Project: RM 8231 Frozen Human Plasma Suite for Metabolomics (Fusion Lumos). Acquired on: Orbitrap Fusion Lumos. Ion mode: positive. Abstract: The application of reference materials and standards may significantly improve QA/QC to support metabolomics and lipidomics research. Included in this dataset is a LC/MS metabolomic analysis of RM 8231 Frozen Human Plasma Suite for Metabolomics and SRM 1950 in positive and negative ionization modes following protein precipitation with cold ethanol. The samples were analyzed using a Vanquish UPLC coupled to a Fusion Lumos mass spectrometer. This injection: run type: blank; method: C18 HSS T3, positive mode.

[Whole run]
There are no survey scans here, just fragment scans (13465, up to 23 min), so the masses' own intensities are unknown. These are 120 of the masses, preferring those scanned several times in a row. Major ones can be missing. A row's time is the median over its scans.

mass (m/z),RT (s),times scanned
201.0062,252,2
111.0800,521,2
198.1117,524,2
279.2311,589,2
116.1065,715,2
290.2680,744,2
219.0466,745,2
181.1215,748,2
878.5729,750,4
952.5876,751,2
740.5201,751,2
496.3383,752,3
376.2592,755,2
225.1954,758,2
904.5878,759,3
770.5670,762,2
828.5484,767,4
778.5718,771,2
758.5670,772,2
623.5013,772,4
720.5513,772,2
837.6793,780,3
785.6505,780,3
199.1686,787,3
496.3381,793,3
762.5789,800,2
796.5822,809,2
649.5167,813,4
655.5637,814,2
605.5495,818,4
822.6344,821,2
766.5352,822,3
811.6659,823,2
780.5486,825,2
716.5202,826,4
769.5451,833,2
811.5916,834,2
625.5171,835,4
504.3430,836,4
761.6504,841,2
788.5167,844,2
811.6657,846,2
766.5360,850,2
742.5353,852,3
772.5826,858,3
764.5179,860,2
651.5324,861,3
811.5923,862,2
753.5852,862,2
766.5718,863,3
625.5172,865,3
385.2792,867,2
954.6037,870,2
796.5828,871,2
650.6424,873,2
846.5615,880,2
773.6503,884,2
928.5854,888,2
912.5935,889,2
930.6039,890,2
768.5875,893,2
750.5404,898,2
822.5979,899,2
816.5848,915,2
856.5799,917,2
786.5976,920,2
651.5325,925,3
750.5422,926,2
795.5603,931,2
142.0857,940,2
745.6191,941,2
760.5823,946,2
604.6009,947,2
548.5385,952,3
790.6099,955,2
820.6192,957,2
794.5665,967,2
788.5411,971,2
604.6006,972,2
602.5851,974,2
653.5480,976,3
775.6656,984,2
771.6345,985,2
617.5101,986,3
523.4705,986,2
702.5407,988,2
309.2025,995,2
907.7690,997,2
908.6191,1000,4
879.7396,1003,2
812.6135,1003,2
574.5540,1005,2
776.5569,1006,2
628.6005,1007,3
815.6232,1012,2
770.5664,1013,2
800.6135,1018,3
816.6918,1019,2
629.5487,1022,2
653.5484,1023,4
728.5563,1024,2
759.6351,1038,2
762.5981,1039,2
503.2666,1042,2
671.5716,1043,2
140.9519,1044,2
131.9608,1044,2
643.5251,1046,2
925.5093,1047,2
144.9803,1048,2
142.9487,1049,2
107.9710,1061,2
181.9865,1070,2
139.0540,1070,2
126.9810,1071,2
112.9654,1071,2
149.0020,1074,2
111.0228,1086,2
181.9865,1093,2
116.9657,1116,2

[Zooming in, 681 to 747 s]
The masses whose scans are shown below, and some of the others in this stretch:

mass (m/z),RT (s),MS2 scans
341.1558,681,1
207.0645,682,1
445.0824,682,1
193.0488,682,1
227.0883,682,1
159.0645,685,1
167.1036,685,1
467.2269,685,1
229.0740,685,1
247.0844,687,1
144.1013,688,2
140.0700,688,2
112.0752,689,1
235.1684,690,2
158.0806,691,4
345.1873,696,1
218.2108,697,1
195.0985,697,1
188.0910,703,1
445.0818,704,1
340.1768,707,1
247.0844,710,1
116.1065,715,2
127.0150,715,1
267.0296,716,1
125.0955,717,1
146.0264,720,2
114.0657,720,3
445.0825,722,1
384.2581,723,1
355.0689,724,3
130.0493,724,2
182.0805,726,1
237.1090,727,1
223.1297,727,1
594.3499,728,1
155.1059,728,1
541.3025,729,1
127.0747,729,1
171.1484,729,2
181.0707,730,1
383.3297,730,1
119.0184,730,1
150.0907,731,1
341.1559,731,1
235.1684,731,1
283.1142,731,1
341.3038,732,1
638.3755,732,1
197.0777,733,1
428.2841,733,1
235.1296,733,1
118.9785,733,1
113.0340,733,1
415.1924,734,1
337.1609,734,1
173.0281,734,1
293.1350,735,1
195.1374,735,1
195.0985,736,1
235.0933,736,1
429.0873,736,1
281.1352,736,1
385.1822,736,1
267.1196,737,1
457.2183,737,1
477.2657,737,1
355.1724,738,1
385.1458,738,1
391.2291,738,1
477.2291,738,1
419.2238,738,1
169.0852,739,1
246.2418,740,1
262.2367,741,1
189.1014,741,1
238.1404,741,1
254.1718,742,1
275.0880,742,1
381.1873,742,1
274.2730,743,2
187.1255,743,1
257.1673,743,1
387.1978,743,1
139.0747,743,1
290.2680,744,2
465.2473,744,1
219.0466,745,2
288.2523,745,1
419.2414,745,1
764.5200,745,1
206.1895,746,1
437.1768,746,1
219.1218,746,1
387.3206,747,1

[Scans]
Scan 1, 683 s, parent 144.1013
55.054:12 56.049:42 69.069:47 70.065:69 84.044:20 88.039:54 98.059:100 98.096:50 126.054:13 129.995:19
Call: The ion is C7H14NO2+. May be an in-source fragment.
Peak assignments: 55.054 = C4H7+ loss of C3H7NO2; 56.049 = C3H6N+ loss of C4H8O2; 69.069 = C5H9+ loss of C2H5NO2; 70.065 = C4H8N+ loss of C3H6O2; 84.044 = C4H6NO+ loss of C3H8O; 88.039 = C3H6NO2+ loss of C4H8; 98.059 = C5H8NO+ loss of C2H6O; 98.096 = C6H12N+ loss of CH2O2

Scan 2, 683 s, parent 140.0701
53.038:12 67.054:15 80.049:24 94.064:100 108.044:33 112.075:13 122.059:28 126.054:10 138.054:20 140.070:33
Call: The ion is C7H10NO2+.
Candidates, with the chance of each: deferiprone, Cc1c(O)c(=O)ccn1C as [M+H]+ (7%); 5-(hydroxymethyl)-1-methylpyrrole-2-carbaldehyde, Cn1c(C=O)ccc1CO as [M+H]+ (6%); 1,4-dimethylpyridin-1-ium-2,3-diol, Cc1cc[n+](C)c(O)c1O as [M+H]+ (3%); other (84%)
Peak assignments: 53.038 = C4H5+ loss of C3H5NO2; 67.054 = C5H7+ loss of C2H3NO2; 80.049 = C5H6N+ loss of C2H4O2; 94.064 = C6H8N+ loss of CH2O2; 108.044 = C6H6NO+ loss of CH4O; 112.075 = C6H10NO+ loss of CO; 122.059 = C7H8NO+ loss of H2O; 126.054 = C6H8NO2+ loss of CH2; 140.070 = C7H10NO2+ (precursor)

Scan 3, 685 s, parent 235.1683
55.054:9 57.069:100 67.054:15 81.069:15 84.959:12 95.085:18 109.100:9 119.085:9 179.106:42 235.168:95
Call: The ion is C15H23O2+.
Peak assignments: 55.054 = C4H7+; 57.069 = C4H9+; 67.054 = C5H7+; 81.069 = C6H9+; 95.085 = C7H11+; 109.100 = C8H13+; 119.085 = C9H11+; 179.106 = C11H15O2+ loss of C4H8; 235.168 = C15H23O2+ (precursor)

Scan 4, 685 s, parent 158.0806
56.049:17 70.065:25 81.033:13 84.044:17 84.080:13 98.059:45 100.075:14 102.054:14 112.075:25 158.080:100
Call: The ion is C7H12NO3+.
Peak assignments: 56.049 = C3H6N+; 70.065 = C4H8N+ loss of C3H4O3; 81.033 = C5H5O+ loss of C2H7NO2; 84.044 = C4H6NO+ loss of C3H6O2; 84.080 = C5H10N+ loss of C2H2O3; 98.059 = C5H8NO+ loss of C2H4O2; 100.075 = C5H10NO+ loss of C2H2O2; 102.054 = C4H8NO2+ loss of C3H4O; 112.075 = C6H10NO+ loss of CH2O2; 158.080 = C7H12NO3+ (precursor)

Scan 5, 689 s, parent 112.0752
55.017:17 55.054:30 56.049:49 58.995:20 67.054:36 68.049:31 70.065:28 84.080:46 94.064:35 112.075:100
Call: The ion is C6H10NO+.
Peak assignments: 55.017 = C3H3O+ loss of C3H7N; 55.054 = C4H7+ loss of C2H3NO; 56.049 = C3H6N+ loss of C3H4O; 67.054 = C5H7+ loss of CH3NO; 68.049 = C4H6N+ loss of C2H4O; 70.065 = C4H8N+ loss of C2H2O; 84.080 = C5H10N+ loss of CO; 94.064 = C6H8N+ loss of H2O; 112.075 = C6H10NO+ (precursor)

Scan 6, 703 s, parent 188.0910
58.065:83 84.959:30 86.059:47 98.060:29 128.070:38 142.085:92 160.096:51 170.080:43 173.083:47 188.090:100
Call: The ion is C8H14NO4+.
Peak assignments: 58.065 = C3H8N+; 86.059 = C4H8NO+; 98.060 = C5H8NO+ loss of C3H6O3; 128.070 = C6H10NO2+ loss of C2H4O2; 142.085 = C7H12NO2+ loss of CH2O2; 160.096 = C7H14NO3+ loss of CO; 170.080 = C8H12NO3+ loss of H2O; 188.090 = C8H14NO4+ (precursor)

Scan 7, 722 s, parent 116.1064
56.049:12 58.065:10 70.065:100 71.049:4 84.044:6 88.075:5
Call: The ion is C6H14NO+.
Peak assignments: 56.049 = C3H6N+ loss of C3H8O; 58.065 = C3H8N+ loss of C3H6O; 70.065 = C4H8N+ loss of C2H6O; 71.049 = C4H7O+ loss of C2H7N; 88.075 = C4H10NO+ loss of C2H4

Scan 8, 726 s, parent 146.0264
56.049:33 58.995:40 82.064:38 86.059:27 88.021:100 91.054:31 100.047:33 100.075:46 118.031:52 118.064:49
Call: Ion C5H8NO2S+, likely [M+H]+ of C5H7NO2S; structure open.
Candidates for C5H7NO2S [M+H]+, with the chance of each: 2-oxo-2-(1,3-thiazolidin-4-yl)acetaldehyde, O=CC(=O)C1CSCN1 (6%); 2-oxo-2-(1,3-thiazolidin-5-yl)acetaldehyde, O=CC(=O)C1CNCS1 (6%); other (88%)
Peak assignments: 56.049 = C3H6N+ loss of C2H2O2S; 58.995 = C2H3S+ loss of C3H5NO2; 82.064 = C5H8N+ loss of O2S; 86.059 = C4H8NO+ loss of COS; 88.021 = C3H6NS+ loss of C2H2O2; 118.031 = C4H8NOS+ loss of CO

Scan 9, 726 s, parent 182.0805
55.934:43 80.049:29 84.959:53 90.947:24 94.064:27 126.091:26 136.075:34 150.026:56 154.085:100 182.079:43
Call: Ion formula probably C9H12NO3+. The call may need more than this one scan.
Peak assignments: 80.049 = C5H6N+; 94.064 = C6H8N+ loss of C3H4O3; 126.091 = C7H12NO+ loss of C2O2; 136.075 = C8H10NO+ loss of CH2O2; 154.085 = C8H12NO2+ loss of CO; 182.079 = C9H12NO3+ (precursor)

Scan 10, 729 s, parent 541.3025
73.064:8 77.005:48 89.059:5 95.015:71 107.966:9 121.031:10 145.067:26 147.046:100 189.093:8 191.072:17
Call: By mass alone: 89.059 C4H9O2+, 73.064 C4H9O+.

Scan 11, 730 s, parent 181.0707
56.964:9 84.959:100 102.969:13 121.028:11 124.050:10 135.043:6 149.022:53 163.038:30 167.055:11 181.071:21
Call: Ion formula probably C7H9N4O2+. A better scan would help confirm this.

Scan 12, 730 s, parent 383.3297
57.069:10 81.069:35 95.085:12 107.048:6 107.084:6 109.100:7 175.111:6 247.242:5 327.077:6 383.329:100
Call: Tentatively 3,5-cholestadien-7-one, CC(C)CCCC(C)C1CCC2C3C(=O)C=C4C=CCCC4(C)C3CCC12C or a related isomer (C27H42O, [M+H]+). Likely class: Steroids and steroid derivatives.
Candidates for C27H42O [M+H]+, with the chance of each: 3,5-cholestadien-7-one, CC(C)CCCC(C)C1CCC2C3C(=O)C=C4C=CCCC4(C)C3CCC12C (41%); CC(C)CCCC(C)C1CCC2C3=CC=C4CC(=O)CCC4(C)C3CCC21C (20%); CC(C)CCCC(C)C1CCC2C3=CC(=O)C4CC=CCC4(C)C3CCC21C (6%); other (33%)
Peak assignments: 57.069 = C4H9+; 81.069 = C6H9+; 95.085 = C7H11+; 107.048 = C7H7O+; 107.084 = C8H11+; 109.100 = C8H13+; 175.111 = C12H15O+; 383.329 = C27H43O+ (precursor)

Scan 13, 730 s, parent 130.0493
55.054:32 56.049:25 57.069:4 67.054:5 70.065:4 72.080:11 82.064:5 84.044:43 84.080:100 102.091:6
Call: Ion C5H8NO3+, likely [M+H]+ of C5H7NO3; structure open.

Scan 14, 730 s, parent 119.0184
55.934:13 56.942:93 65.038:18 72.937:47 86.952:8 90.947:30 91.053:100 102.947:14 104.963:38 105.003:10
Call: Likely inorganic or metal-containing ion.

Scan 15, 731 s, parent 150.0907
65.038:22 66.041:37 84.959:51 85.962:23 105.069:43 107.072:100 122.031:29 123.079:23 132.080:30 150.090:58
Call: Ion C9H12NO+, likely [M+H]+ of C9H11NO; structure open.
Candidates for C9H11NO [M+H]+, with the chance of each: N-(2,6-dimethylphenyl)formamide, Cc1cccc(C)c1NC=O (7%); N-(2,4-Dimethylphenyl)formamide, Cc1ccc(NC=O)c(C)c1 (7%); other (86%)
Peak assignments: 65.038 = C5H5+ loss of C4H7NO; 105.069 = C8H9+ loss of CH3NO; 107.072 = C7H9N+•; 123.079 = C8H11O+ loss of HCN; 132.080 = C9H10N+ loss of H2O; 150.090 = C9H12NO+ (precursor)

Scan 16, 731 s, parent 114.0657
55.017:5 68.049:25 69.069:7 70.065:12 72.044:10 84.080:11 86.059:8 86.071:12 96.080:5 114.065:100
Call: Ion C4H8N3O+, likely [M+H]+ of C4H7N3O; structure open.

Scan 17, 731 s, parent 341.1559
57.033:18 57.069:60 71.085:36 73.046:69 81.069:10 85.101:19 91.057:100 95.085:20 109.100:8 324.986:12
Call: Ion formula probably C15H26NaO7+. This ion alone may not settle the call.

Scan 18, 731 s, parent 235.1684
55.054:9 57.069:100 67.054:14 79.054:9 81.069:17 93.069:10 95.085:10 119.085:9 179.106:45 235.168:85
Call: Tentatively 3,5-Ditert-butyl-4-hydroxybenzaldehyde, CC(C)(C)c1cc(C=O)cc(C(C)(C)C)c1O or a related isomer (C15H22O2, [M+H]+).
Candidates for C15H22O2 [M+H]+, with the chance of each: 3,5-Ditert-butyl-4-hydroxybenzaldehyde, CC(C)(C)c1cc(C=O)cc(C(C)(C)C)c1O (36%); 3,5-Di-tert-butylsalicylaldehyde, CC(C)(C)c1cc(C=O)c(O)c(C(C)(C)C)c1 (12%); other (52%)
Peak assignments: 55.054 = C4H7+; 57.069 = C4H9+; 67.054 = C5H7+; 79.054 = C6H7+; 81.069 = C6H9+; 93.069 = C7H9+; 95.085 = C7H11+; 119.085 = C9H11+; 179.106 = C11H15O2+ loss of C4H8; 235.168 = C15H23O2+ (precursor)

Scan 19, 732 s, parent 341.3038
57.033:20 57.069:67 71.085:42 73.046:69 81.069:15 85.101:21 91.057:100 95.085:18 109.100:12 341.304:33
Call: The ion is C21H41O3+.
Peak assignments: 57.033 = C3H5O+; 57.069 = C4H9+; 71.085 = C5H11+; 81.069 = C6H9+; 85.101 = C6H13+; 95.085 = C7H11+; 109.100 = C8H13+; 341.304 = C21H41O3+ (precursor)

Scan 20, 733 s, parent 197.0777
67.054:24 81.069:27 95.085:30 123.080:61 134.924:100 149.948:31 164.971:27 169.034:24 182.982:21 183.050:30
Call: By mass alone: 95.085 C7H11+, 81.069 C6H9+, 67.054 C5H7+.

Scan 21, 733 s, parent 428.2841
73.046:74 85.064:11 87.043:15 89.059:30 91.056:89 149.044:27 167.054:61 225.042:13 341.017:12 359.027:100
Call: Likely siloxane background ion.

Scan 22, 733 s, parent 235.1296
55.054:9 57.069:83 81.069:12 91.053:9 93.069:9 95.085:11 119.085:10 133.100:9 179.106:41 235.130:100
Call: The ion is C12H20NaO3+.
Candidates for C12H20O3 [M+Na]+, with the chance of each: Dihydrojasmonic Acid, CCCCCC1C(=O)CCC1CC(=O)O (28%); other (72%)
Peak assignments: 55.054 = C4H7+; 57.069 = C4H9+; 81.069 = C6H9+; 91.053 = C7H7+; 93.069 = C7H9+; 95.085 = C7H11+; 119.085 = C9H11+; 133.100 = C10H13+; 179.106 = C11H15O2+; 235.130 = C12H20NaO3+ (precursor)

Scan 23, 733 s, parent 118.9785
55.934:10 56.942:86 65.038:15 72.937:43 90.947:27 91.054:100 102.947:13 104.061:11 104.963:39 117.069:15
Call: Probably not a sample metabolite as such: iron adduct ion, FeC2H7O2+.

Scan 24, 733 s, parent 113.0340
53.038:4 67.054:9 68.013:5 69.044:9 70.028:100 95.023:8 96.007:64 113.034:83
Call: Tentatively Uracil, O=c1cc[nH]c(=O)[nH]1 (C4H4N2O2, [M+H]+). Likely class: Diazines.
Candidates for C4H4N2O2 [M+H]+, with the chance of each: Uracil, O=c1cc[nH]c(=O)[nH]1 (61%); other (39%)
Peak assignments: 68.013 = C3H2NO+ loss of CH3NO; 69.044 = C3H5N2+ loss of CO2; 70.028 = C3H4NO+ loss of HNCO; 95.023 = C4H3N2O+ loss of H2O; 96.007 = C4H2NO2+ loss of NH3; 113.034 = C4H5N2O2+ (precursor)

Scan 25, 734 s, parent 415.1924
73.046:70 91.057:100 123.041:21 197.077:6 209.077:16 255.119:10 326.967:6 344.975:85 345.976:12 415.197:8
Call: Ion formula probably C18H32NaO9+. This ion alone may not settle the call. Some main peaks are unassigned, so the spectrum may be mixed.

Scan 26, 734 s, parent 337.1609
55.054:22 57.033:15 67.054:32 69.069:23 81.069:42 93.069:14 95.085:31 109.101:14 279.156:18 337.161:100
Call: Ion C16H26NaO6+, likely [M+Na]+ of C16H26O6; structure open.
Peak assignments: 55.054 = C4H7+; 57.033 = C3H5O+; 67.054 = C5H7+; 69.069 = C5H9+; 81.069 = C6H9+; 93.069 = C7H9+; 95.085 = C7H11+; 109.101 = C8H13+; 337.161 = C16H26NaO6+ (precursor)

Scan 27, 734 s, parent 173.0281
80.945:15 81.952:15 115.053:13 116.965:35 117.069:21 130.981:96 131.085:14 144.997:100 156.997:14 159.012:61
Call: Likely inorganic or metal-containing ion. A better scan would help confirm this.

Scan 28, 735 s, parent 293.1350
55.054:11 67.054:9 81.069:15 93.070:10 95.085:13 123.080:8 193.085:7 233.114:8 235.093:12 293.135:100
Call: Ion formula probably C14H22NaO5+.
Peak assignments: 55.054 = C4H7+; 67.054 = C5H7+; 81.069 = C6H9+; 93.070 = C7H9+; 95.085 = C7H11+; 123.080 = C8H11O+; 193.085 = C11H13O3+; 233.114 = C12H18NaO3+ loss of C2H4O2; 235.093 = C11H16NaO4+ loss of C3H6O; 293.135 = C14H22NaO5+ (precursor)

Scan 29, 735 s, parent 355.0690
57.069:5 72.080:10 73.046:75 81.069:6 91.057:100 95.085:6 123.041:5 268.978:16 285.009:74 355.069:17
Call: Likely siloxane background ion.

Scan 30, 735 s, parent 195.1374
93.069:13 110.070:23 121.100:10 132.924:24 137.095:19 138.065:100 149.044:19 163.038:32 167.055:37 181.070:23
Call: Ion C12H19O2+, likely [M+H]+ of C12H18O2; structure open. Some main peaks are unassigned, so the spectrum may be mixed.

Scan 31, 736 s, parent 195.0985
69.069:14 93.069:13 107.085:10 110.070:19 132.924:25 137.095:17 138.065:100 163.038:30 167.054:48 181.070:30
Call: Ion formula probably C9H16NaO3+. May be an in-source fragment.

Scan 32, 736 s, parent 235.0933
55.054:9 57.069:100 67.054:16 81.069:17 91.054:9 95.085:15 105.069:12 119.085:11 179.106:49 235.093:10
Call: Ion formula probably C11H16NaO4+.
Peak assignments: 55.054 = C4H7+; 57.069 = C4H9+; 67.054 = C5H7+; 81.069 = C6H9+; 91.054 = C7H7+; 95.085 = C7H11+; 105.069 = C8H9+; 119.085 = C9H11+; 235.093 = C11H16NaO4+ (precursor)

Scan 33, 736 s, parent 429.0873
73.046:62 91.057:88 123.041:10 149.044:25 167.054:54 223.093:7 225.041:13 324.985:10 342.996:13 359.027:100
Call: Likely siloxane background ion.

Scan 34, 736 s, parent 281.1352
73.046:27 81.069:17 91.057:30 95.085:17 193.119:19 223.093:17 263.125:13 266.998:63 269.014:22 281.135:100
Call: Ion formula probably C13H22NaO5+. This ion alone may not settle the call.
Peak assignments: 81.069 = C6H9+; 95.085 = C7H11+; 193.119 = C10H18NaO2+ loss of C3H4O3; 223.093 = C10H16NaO4+ loss of C3H6O; 281.135 = C13H22NaO5+ (precursor)

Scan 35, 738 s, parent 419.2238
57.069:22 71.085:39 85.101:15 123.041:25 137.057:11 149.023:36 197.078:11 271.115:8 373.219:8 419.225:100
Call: By mass alone: 85.101 C6H13+, 71.085 C5H11+, 57.069 C4H9+.

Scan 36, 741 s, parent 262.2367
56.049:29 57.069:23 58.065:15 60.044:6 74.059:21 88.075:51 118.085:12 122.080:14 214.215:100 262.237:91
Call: The ion is C14H32NO3+.
Peak assignments: 56.049 = C3H6N+; 57.069 = C4H9+; 58.065 = C3H8N+; 60.044 = C2H6NO+; 74.059 = C3H8NO+; 88.075 = C4H10NO+; 118.085 = C5H12NO2+; 122.080 = C4H12NO3+; 214.215 = C13H28NO+ loss of CH4O2; 262.237 = C14H32NO3+ (precursor)

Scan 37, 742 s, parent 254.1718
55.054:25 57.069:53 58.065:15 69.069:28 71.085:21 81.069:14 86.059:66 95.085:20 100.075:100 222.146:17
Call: Precursor loses CH4O to 222.146. By mass alone: 100.075 C5H10NO+, 86.059 C4H8NO+, 71.085 C5H11+, 69.069 C5H9+, 58.065 C3H8N+, 57.069 C4H9+, 55.054 C4H7+. Ranked ion formulas (unconfirmed): C12H25NNaO3+ 0.18.

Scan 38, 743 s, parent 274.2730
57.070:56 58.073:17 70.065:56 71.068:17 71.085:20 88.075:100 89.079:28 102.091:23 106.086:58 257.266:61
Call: The ion is C16H36NO2+.
Peak assignments: 57.070 = C4H9+; 71.085 = C5H11+

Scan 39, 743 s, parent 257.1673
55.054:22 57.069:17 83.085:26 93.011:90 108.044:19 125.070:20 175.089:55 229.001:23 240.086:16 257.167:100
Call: Ranked ion formulas (unconfirmed): C13H25N2OS+ 0.60. If right, neutral C13H24N2OS, [M+H]+. If C13H25N2OS+: peaks explained: 175.089 C7H15N2OS+, 125.070 C6H9N2O+, 108.044 C6H6NO+, 83.085 C6H11+, 57.069 C4H9+, 55.054 C4H7+.

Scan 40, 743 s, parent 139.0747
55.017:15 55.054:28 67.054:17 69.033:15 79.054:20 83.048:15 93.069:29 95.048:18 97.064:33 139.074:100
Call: Ion C8H11O2+, likely [M+H]+ of C8H10O2; structure open.
Peak assignments: 55.017 = C3H3O+ loss of C5H8O; 55.054 = C4H7+ loss of C4H4O2; 67.054 = C5H7+ loss of C3H4O2; 69.033 = C4H5O+ loss of C4H6O; 79.054 = C6H7+ loss of C2H4O2; 83.048 = C5H7O+ loss of C3H4O; 93.069 = C7H9+ loss of CH2O2; 95.048 = C6H7O+ loss of C2H4O; 97.064 = C6H9O+ loss of C2H2O; 139.074 = C8H11O2+ (precursor)

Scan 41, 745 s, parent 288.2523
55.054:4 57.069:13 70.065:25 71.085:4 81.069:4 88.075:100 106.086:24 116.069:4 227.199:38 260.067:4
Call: Neutral formula C16H33NO3 ([M+H]+); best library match Lauryl diethanolamide, SMILES CCCCCCCCCCCC(=O)N(CCO)CCO. Chain, branch and double-bond positions are not determined.
Peak assignments: 55.054 = C4H7+; 57.069 = C4H9+; 70.065 = C4H8N+; 71.085 = C5H11+; 81.069 = C6H9+; 88.075 = C4H10NO+; 106.086 = C4H12NO2+; 227.199 = C14H27O2+ loss of C2H7NO

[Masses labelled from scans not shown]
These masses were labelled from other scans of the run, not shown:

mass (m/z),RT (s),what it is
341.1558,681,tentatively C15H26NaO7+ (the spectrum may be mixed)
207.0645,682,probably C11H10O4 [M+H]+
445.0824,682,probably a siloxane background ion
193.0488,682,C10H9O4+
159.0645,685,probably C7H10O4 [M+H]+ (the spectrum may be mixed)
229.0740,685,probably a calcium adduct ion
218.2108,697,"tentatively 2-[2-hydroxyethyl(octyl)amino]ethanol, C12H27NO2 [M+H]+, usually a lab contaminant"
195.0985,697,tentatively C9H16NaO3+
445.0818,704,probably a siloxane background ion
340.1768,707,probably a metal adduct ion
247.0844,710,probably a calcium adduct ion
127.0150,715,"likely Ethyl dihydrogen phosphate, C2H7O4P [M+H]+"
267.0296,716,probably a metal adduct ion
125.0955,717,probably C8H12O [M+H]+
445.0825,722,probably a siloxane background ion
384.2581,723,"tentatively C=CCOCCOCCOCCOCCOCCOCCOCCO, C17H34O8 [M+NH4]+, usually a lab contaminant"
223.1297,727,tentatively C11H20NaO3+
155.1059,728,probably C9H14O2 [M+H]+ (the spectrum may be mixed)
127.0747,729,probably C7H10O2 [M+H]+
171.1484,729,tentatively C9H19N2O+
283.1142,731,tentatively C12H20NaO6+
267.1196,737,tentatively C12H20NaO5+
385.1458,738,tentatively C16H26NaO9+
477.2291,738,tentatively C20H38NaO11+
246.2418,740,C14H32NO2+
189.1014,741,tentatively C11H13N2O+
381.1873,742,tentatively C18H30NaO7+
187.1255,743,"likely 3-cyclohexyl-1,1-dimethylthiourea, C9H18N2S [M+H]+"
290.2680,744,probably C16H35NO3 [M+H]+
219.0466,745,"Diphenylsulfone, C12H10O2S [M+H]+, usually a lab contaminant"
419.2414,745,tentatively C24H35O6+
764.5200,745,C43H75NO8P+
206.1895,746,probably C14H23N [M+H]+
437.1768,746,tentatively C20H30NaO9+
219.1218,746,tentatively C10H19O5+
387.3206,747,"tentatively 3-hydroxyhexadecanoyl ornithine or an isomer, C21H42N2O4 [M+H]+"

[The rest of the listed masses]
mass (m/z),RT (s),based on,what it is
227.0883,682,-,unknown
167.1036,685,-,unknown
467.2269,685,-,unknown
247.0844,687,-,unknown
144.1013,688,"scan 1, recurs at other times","C7H14NO2+ (perhaps background, or a peak's tail)"
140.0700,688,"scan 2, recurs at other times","C7H10NO2+ (perhaps background, or a peak's tail)"
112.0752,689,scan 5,C6H10NO+
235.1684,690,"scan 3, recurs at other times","C15H23O2+ (perhaps background, or a peak's tail)"
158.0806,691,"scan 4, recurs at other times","C7H12NO3+ (perhaps background, or a peak's tail)"
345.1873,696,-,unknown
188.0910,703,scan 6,C8H14NO4+
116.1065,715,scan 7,C6H14NO+
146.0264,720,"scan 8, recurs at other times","probably C5H7NO2S [M+H]+ (perhaps background, or a peak's tail)"
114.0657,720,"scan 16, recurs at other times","probably C4H7N3O [M+H]+ (perhaps background, or a peak's tail)"
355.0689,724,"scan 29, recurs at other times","probably a siloxane background ion (perhaps background, or a peak's tail)"
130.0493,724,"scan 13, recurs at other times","probably C5H7NO3 [M+H]+ (perhaps background, or a peak's tail)"
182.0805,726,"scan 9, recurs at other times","tentatively C9H12NO3+ (perhaps background, or a peak's tail)"
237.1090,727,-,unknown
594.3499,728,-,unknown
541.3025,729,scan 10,unknown
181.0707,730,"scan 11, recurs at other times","tentatively C7H9N4O2+ (perhaps background, or a peak's tail)"
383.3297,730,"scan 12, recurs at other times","tentatively 3,5-cholestadien-7-one or an isomer, C27H42O [M+H]+ (perhaps background, or a peak's tail)"
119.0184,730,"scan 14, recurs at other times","probably an inorganic or metal-containing ion (perhaps background, or a peak's tail)"
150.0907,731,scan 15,probably C9H11NO [M+H]+
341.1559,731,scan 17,tentatively C15H26NaO7+
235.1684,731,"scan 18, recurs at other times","tentatively 3,5-Ditert-butyl-4-hydroxybenzaldehyde or an isomer, C15H22O2 [M+H]+, usually a lab contaminant (perhaps background, or a peak's tail)"
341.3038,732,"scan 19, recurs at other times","C21H41O3+ (perhaps background, or a peak's tail)"
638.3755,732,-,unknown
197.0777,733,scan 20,unknown
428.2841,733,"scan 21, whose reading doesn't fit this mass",unknown
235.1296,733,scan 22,C12H20NaO3+
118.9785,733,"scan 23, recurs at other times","probably an iron adduct ion (perhaps background, or a peak's tail)"
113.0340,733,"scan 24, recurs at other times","tentatively Uracil, C4H4N2O2 [M+H]+ (perhaps background, or a peak's tail)"
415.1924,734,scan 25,tentatively C18H32NaO9+ (the spectrum may be mixed)
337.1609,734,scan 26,probably C16H26O6 [M+Na]+
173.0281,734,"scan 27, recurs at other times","probably an inorganic or metal-containing ion (perhaps background, or a peak's tail)"
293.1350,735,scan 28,tentatively C14H22NaO5+
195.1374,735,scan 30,probably C12H18O2 [M+H]+ (the spectrum may be mixed)
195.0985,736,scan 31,tentatively C9H16NaO3+
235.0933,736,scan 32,tentatively C11H16NaO4+
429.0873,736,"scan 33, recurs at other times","probably a siloxane background ion (perhaps background, or a peak's tail)"
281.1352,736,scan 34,tentatively C13H22NaO5+
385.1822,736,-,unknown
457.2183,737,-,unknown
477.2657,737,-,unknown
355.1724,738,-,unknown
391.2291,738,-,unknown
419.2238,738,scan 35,unknown
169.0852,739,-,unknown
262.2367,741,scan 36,C14H32NO3+
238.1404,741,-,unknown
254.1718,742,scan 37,unknown
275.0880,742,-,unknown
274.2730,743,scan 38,C16H36NO2+
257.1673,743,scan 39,unknown
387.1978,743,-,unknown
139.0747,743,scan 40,probably C8H10O2 [M+H]+
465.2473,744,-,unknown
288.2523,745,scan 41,"putatively Lauryl diethanolamide or an isomer, C16H33NO3 [M+H]+, usually a lab contaminant"